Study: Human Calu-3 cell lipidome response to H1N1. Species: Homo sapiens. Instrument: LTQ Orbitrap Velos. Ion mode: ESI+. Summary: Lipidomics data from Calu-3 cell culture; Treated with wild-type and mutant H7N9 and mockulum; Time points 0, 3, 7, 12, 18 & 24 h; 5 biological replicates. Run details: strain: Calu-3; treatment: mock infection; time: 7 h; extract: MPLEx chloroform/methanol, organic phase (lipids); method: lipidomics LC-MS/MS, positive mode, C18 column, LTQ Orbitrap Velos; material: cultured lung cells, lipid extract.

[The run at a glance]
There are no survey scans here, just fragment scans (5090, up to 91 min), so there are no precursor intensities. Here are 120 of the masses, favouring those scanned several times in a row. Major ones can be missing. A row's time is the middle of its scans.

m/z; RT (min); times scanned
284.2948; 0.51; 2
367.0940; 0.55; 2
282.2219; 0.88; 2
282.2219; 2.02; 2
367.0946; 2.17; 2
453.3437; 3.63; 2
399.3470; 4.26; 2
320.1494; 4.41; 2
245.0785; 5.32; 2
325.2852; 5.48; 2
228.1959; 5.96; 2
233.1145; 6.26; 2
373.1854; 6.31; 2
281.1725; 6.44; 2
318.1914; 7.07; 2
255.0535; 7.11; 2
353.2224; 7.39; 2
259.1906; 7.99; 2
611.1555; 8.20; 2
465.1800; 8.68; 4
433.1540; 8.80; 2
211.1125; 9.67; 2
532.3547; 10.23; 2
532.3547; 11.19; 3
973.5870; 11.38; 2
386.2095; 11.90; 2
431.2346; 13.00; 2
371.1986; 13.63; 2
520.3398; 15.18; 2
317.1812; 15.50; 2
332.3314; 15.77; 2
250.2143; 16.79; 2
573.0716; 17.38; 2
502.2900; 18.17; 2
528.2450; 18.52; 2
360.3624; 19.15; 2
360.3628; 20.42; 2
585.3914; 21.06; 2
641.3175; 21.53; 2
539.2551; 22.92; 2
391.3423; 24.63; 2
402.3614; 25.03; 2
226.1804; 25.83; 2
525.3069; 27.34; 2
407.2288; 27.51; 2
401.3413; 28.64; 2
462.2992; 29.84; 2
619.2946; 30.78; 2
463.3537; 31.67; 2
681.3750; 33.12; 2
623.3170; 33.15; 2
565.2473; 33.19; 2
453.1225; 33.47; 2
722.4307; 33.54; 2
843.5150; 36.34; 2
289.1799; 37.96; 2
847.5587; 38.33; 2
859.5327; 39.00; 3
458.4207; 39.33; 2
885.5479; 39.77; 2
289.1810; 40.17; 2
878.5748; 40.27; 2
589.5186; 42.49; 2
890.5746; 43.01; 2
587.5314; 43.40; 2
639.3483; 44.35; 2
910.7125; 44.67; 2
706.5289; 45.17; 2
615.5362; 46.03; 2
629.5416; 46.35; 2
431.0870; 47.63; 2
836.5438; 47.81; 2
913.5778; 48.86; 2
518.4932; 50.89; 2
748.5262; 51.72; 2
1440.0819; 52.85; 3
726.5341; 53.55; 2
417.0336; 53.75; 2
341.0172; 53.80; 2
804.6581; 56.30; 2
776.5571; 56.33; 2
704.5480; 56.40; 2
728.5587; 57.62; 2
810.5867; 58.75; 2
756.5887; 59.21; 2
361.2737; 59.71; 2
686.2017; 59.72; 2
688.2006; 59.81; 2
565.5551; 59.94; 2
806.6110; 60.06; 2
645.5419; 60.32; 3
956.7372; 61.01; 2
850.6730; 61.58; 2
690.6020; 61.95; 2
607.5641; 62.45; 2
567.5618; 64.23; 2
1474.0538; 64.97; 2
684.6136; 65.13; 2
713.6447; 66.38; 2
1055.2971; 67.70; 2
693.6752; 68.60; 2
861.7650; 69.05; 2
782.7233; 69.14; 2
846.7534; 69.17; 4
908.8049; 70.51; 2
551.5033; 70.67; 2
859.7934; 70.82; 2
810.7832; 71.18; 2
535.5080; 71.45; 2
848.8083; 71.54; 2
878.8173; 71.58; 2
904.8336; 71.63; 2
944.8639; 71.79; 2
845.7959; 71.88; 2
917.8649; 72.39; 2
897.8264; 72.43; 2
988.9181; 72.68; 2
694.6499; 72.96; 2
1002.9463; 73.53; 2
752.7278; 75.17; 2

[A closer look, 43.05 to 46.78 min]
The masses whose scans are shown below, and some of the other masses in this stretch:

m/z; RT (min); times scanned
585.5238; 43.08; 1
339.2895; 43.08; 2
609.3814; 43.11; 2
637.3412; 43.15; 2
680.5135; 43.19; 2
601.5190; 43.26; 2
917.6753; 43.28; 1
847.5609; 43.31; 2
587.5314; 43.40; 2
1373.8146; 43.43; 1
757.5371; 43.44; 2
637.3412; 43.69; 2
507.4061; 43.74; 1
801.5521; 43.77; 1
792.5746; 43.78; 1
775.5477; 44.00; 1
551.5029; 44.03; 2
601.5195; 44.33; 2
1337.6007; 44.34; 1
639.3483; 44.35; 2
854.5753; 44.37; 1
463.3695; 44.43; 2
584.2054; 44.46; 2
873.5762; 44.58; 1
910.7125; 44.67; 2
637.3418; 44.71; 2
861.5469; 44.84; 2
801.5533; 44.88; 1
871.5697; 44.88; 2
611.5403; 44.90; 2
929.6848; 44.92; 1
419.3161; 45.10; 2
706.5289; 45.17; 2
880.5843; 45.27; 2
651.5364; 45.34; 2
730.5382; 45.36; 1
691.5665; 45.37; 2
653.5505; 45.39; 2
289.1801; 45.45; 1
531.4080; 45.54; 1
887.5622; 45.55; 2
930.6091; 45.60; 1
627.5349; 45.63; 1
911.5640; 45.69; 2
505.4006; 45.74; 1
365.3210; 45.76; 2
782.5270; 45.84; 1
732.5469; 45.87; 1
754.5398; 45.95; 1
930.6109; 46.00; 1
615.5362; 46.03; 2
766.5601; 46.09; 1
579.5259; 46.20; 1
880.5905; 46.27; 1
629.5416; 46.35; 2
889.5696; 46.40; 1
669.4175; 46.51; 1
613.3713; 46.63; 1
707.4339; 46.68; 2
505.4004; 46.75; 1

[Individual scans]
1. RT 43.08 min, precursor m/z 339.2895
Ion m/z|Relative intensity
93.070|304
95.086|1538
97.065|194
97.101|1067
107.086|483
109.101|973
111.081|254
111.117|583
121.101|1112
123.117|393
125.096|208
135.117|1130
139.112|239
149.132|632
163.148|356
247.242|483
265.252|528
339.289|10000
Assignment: MG 18:1, C21H40O4, [M+H-H2O]+ (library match). Class: monoacylglycerol.

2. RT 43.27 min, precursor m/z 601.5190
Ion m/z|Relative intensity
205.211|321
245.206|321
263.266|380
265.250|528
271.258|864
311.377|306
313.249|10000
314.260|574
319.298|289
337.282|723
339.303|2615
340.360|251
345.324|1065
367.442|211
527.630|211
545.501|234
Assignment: Ion formula probably C39H69O4+. Some main peaks are unassigned, so the spectrum may be mixed.

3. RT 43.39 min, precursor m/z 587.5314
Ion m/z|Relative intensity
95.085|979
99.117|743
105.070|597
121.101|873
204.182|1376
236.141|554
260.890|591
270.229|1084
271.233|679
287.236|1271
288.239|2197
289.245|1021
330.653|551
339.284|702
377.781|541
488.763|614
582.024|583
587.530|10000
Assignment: Ion formula probably C39H69O3+. The selected precursor is its M+2 isotope peak.

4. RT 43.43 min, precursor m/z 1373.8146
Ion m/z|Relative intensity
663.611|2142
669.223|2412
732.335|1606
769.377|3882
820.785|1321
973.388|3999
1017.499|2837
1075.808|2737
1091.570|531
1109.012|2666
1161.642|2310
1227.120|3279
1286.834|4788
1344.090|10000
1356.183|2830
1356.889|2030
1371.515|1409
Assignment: Ion formula probably C66H121N2O27+. This ion alone may not settle the call. Some main peaks are unassigned, so the spectrum may be mixed.

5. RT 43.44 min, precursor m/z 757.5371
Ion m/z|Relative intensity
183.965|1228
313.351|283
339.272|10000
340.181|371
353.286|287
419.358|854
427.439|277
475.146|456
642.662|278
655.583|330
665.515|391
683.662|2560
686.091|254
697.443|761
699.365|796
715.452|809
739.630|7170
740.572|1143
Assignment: Ion formula probably C42H78O9P+. This scan alone may not settle the call.

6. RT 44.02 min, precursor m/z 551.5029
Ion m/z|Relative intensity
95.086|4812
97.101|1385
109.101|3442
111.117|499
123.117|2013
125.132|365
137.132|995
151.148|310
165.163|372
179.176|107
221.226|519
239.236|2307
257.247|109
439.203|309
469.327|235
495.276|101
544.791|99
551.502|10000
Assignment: Composition C35H67O4+; not identified further. Class: Glycerolipids.

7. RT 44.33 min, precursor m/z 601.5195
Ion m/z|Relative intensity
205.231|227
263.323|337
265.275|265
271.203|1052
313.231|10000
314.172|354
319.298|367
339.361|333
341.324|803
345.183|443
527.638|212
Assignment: Composition C39H69O4+; not identified further. This scan alone may not settle the call. Some main peaks are unassigned, so the spectrum may be mixed.

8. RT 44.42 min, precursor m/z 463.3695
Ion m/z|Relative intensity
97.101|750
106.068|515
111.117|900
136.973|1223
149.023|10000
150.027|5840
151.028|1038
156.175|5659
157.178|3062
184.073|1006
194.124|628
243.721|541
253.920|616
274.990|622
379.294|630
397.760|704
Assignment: Fragments with one fitting formula: 156.175 C10H22N+, 111.117 C8H15+, 97.101 C7H13+.

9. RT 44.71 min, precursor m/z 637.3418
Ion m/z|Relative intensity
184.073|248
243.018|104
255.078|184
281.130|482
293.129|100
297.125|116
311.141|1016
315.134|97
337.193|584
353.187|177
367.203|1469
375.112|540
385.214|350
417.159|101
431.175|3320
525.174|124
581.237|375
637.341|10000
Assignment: Candidate ion formulas, none certain: C34H55O7P2+, score 0.36.

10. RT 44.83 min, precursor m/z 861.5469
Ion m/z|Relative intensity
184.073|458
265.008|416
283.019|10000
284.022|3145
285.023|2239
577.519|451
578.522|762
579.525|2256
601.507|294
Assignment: A weak lead: PI 34:0, C43H83O13P, [M+Na]+.

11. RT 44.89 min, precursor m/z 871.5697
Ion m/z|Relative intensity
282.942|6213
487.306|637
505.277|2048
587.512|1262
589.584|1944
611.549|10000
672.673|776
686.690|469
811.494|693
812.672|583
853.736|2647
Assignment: Ion formula probably C47H84O12P+. Class: Glycerophospholipids.

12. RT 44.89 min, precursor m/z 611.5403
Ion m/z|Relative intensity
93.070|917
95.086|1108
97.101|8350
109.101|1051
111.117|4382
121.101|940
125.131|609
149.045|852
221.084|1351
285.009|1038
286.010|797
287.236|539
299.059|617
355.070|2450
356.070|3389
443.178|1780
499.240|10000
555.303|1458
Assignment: Fragments with one fitting formula: 121.101 C9H13+, 111.117 C8H15+, 109.101 C8H13+, 97.101 C7H13+, 95.086 C7H11+.

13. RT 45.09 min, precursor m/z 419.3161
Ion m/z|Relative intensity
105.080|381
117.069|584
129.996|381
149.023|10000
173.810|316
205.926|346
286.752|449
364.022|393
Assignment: Ion C26H43O4+, likely [M+H]+ of C26H42O4; structure open. Class: Benzene and substituted derivatives.
Structure candidates for C26H42O4 [M+H]+, most likely first: Diisononyl phthalate, CC(C)CCCCCCOC(=O)c1ccccc1C(=O)OCCCCCCC(C)C (0.19) | Octyl decyl phthalate, CCCCCCCCCCOC(=O)c1ccccc1C(=O)OCCCCCCCC (0.05) | 2-O-(5-methylhexyl) 1-O-undecyl benzene-1,2-dicarboxylate, CCCCCCCCCCCOC(=O)c1ccccc1C(=O)OCCCCC(C)C (0.05) | 1-O-dodecyl 2-O-(4-methylpentyl) benzene-1,2-dicarboxylate, CCCCCCCCCCCCOC(=O)c1ccccc1C(=O)OCCCC(C)C (0.04) | Dinonyl phthalate, CCCCCCCCCOC(=O)c1ccccc1C(=O)OCCCCCCCCC (0.04) | something else (0.63)

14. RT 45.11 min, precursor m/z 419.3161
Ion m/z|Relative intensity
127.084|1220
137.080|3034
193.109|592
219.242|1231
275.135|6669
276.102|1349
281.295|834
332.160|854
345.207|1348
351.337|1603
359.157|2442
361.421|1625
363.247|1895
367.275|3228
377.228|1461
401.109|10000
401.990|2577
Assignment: Composition C26H43O4+; not identified further. This scan alone may not settle the call.

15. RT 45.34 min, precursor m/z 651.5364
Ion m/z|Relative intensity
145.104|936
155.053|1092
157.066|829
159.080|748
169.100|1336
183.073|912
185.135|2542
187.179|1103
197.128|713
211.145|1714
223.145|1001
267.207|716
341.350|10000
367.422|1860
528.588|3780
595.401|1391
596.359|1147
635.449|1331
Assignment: Composition C43H71O4+; not identified further. This scan alone may not settle the call. Some main peaks are unassigned, so the spectrum may be mixed.

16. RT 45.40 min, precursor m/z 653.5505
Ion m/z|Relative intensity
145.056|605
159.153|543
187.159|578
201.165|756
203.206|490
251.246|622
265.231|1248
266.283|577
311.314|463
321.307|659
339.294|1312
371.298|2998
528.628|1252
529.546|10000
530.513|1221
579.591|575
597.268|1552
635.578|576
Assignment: Composition C43H73O4+; not identified further. This scan alone may not settle the call. Some main peaks are unassigned, so the spectrum may be mixed.

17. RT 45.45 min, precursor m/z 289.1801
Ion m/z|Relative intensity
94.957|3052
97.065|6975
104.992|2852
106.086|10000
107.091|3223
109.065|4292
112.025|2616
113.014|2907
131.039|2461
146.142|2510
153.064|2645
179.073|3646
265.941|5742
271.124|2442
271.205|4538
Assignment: Fragments with one fitting formula: 109.065 C7H9O+, 97.065 C6H9O+.

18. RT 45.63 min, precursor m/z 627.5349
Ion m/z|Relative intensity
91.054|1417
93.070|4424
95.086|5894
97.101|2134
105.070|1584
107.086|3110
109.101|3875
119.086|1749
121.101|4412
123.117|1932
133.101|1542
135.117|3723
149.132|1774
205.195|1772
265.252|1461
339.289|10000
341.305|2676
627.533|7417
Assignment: Ion C41H71O4+, likely [M+H-H2O]+ of C41H72O5; structure open. Class: Glycerolipids.

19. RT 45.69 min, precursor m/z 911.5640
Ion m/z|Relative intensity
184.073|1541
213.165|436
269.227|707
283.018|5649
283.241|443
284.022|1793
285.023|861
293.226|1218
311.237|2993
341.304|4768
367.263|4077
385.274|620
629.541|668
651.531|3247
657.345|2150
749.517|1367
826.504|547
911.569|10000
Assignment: Composition C49H84O13P+; not identified further. Class: Glycerophospholipids. This scan alone may not settle the call.

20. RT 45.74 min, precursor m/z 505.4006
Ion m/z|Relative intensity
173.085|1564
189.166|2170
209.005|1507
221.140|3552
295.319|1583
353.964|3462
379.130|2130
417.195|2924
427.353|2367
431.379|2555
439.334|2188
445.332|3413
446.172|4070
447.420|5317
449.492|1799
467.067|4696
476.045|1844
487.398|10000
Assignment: Neutral losses: C6H6 to 427.353.

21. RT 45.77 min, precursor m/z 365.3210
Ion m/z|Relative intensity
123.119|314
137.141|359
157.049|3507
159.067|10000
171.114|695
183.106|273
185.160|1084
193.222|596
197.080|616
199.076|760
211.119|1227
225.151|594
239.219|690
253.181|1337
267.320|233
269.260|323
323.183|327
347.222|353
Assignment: Ion formula probably C27H41+. This scan alone may not settle the call.

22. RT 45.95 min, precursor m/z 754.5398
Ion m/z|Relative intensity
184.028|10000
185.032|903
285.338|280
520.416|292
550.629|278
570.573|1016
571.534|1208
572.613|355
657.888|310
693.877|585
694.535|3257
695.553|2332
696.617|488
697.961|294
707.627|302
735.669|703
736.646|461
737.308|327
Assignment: Ion formula probably C42H77NO8P+.

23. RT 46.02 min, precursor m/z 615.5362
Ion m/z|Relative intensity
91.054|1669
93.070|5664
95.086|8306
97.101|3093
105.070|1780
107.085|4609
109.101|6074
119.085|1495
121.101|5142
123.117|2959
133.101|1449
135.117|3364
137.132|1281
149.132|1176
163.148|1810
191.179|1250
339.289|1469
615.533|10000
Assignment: Ion formula probably C40H71O4+.

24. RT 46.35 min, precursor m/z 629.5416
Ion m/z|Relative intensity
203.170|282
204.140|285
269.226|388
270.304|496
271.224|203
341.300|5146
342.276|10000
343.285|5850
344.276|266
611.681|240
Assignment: Ion formula probably C41H71O4+.

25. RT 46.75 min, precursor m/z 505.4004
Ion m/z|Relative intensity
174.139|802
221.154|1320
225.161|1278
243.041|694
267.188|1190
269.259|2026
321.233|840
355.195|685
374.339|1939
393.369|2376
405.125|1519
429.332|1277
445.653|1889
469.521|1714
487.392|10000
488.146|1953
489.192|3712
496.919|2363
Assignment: Ion formula probably C30H53N2O4+.

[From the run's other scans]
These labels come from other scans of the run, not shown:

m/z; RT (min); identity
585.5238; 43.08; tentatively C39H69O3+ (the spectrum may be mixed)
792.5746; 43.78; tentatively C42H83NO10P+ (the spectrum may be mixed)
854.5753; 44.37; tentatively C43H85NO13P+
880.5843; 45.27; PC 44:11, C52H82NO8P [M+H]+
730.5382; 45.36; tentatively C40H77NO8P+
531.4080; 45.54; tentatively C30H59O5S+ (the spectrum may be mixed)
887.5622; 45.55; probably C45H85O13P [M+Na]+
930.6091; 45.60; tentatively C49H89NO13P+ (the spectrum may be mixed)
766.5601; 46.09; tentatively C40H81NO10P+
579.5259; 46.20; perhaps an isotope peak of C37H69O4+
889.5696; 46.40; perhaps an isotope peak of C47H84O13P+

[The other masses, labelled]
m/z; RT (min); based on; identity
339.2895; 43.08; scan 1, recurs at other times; putatively MG 18:1, C21H40O4 [M+H-H2O]+ (perhaps background, or a peak's tail)
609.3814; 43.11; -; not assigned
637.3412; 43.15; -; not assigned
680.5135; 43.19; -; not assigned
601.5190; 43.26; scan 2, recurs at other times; tentatively C39H69O4+ (the spectrum may be mixed) (perhaps background, or a peak's tail)
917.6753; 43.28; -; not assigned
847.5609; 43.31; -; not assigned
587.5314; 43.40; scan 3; perhaps an isotope peak of C39H69O3+
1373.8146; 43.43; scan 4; tentatively C66H121N2O27+ (the spectrum may be mixed)
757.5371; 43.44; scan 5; tentatively C42H78O9P+
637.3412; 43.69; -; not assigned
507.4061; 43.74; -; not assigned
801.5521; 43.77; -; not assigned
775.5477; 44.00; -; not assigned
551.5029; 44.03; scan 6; C35H67O4+
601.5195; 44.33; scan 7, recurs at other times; probably C39H69O4+ (the spectrum may be mixed) (perhaps background, or a peak's tail)
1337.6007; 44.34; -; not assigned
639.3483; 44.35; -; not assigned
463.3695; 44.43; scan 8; not assigned
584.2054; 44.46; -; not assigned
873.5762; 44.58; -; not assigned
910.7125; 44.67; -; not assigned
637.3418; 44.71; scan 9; not assigned
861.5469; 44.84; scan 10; tentatively PI 34:0, C43H83O13P [M+Na]+
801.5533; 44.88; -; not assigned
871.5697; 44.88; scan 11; tentatively C47H84O12P+
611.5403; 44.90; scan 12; not assigned
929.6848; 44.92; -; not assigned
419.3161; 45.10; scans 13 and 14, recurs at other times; probably C26H42O4 [M+H]+ (perhaps background, or a peak's tail)
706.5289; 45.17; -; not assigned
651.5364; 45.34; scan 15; probably C43H71O4+ (the spectrum may be mixed)
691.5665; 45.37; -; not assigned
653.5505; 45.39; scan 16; probably C43H73O4+ (the spectrum may be mixed)
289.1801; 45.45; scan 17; not assigned
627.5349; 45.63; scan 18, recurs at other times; probably C41H72O5 [M+H-H2O]+ (perhaps background, or a peak's tail)
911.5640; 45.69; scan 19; probably C49H84O13P+
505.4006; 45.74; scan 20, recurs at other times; not assigned (perhaps background, or a peak's tail)
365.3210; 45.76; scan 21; tentatively C27H41+
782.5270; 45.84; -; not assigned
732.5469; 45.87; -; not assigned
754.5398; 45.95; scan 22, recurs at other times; tentatively C42H77NO8P+ (perhaps background, or a peak's tail)
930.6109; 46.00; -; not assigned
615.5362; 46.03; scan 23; tentatively C40H71O4+
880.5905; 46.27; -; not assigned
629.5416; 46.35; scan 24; perhaps an isotope peak of C41H71O4+
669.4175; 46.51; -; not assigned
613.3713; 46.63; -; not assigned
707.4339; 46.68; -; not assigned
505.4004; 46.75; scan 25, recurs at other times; tentatively C30H53N2O4+ (perhaps background, or a peak's tail)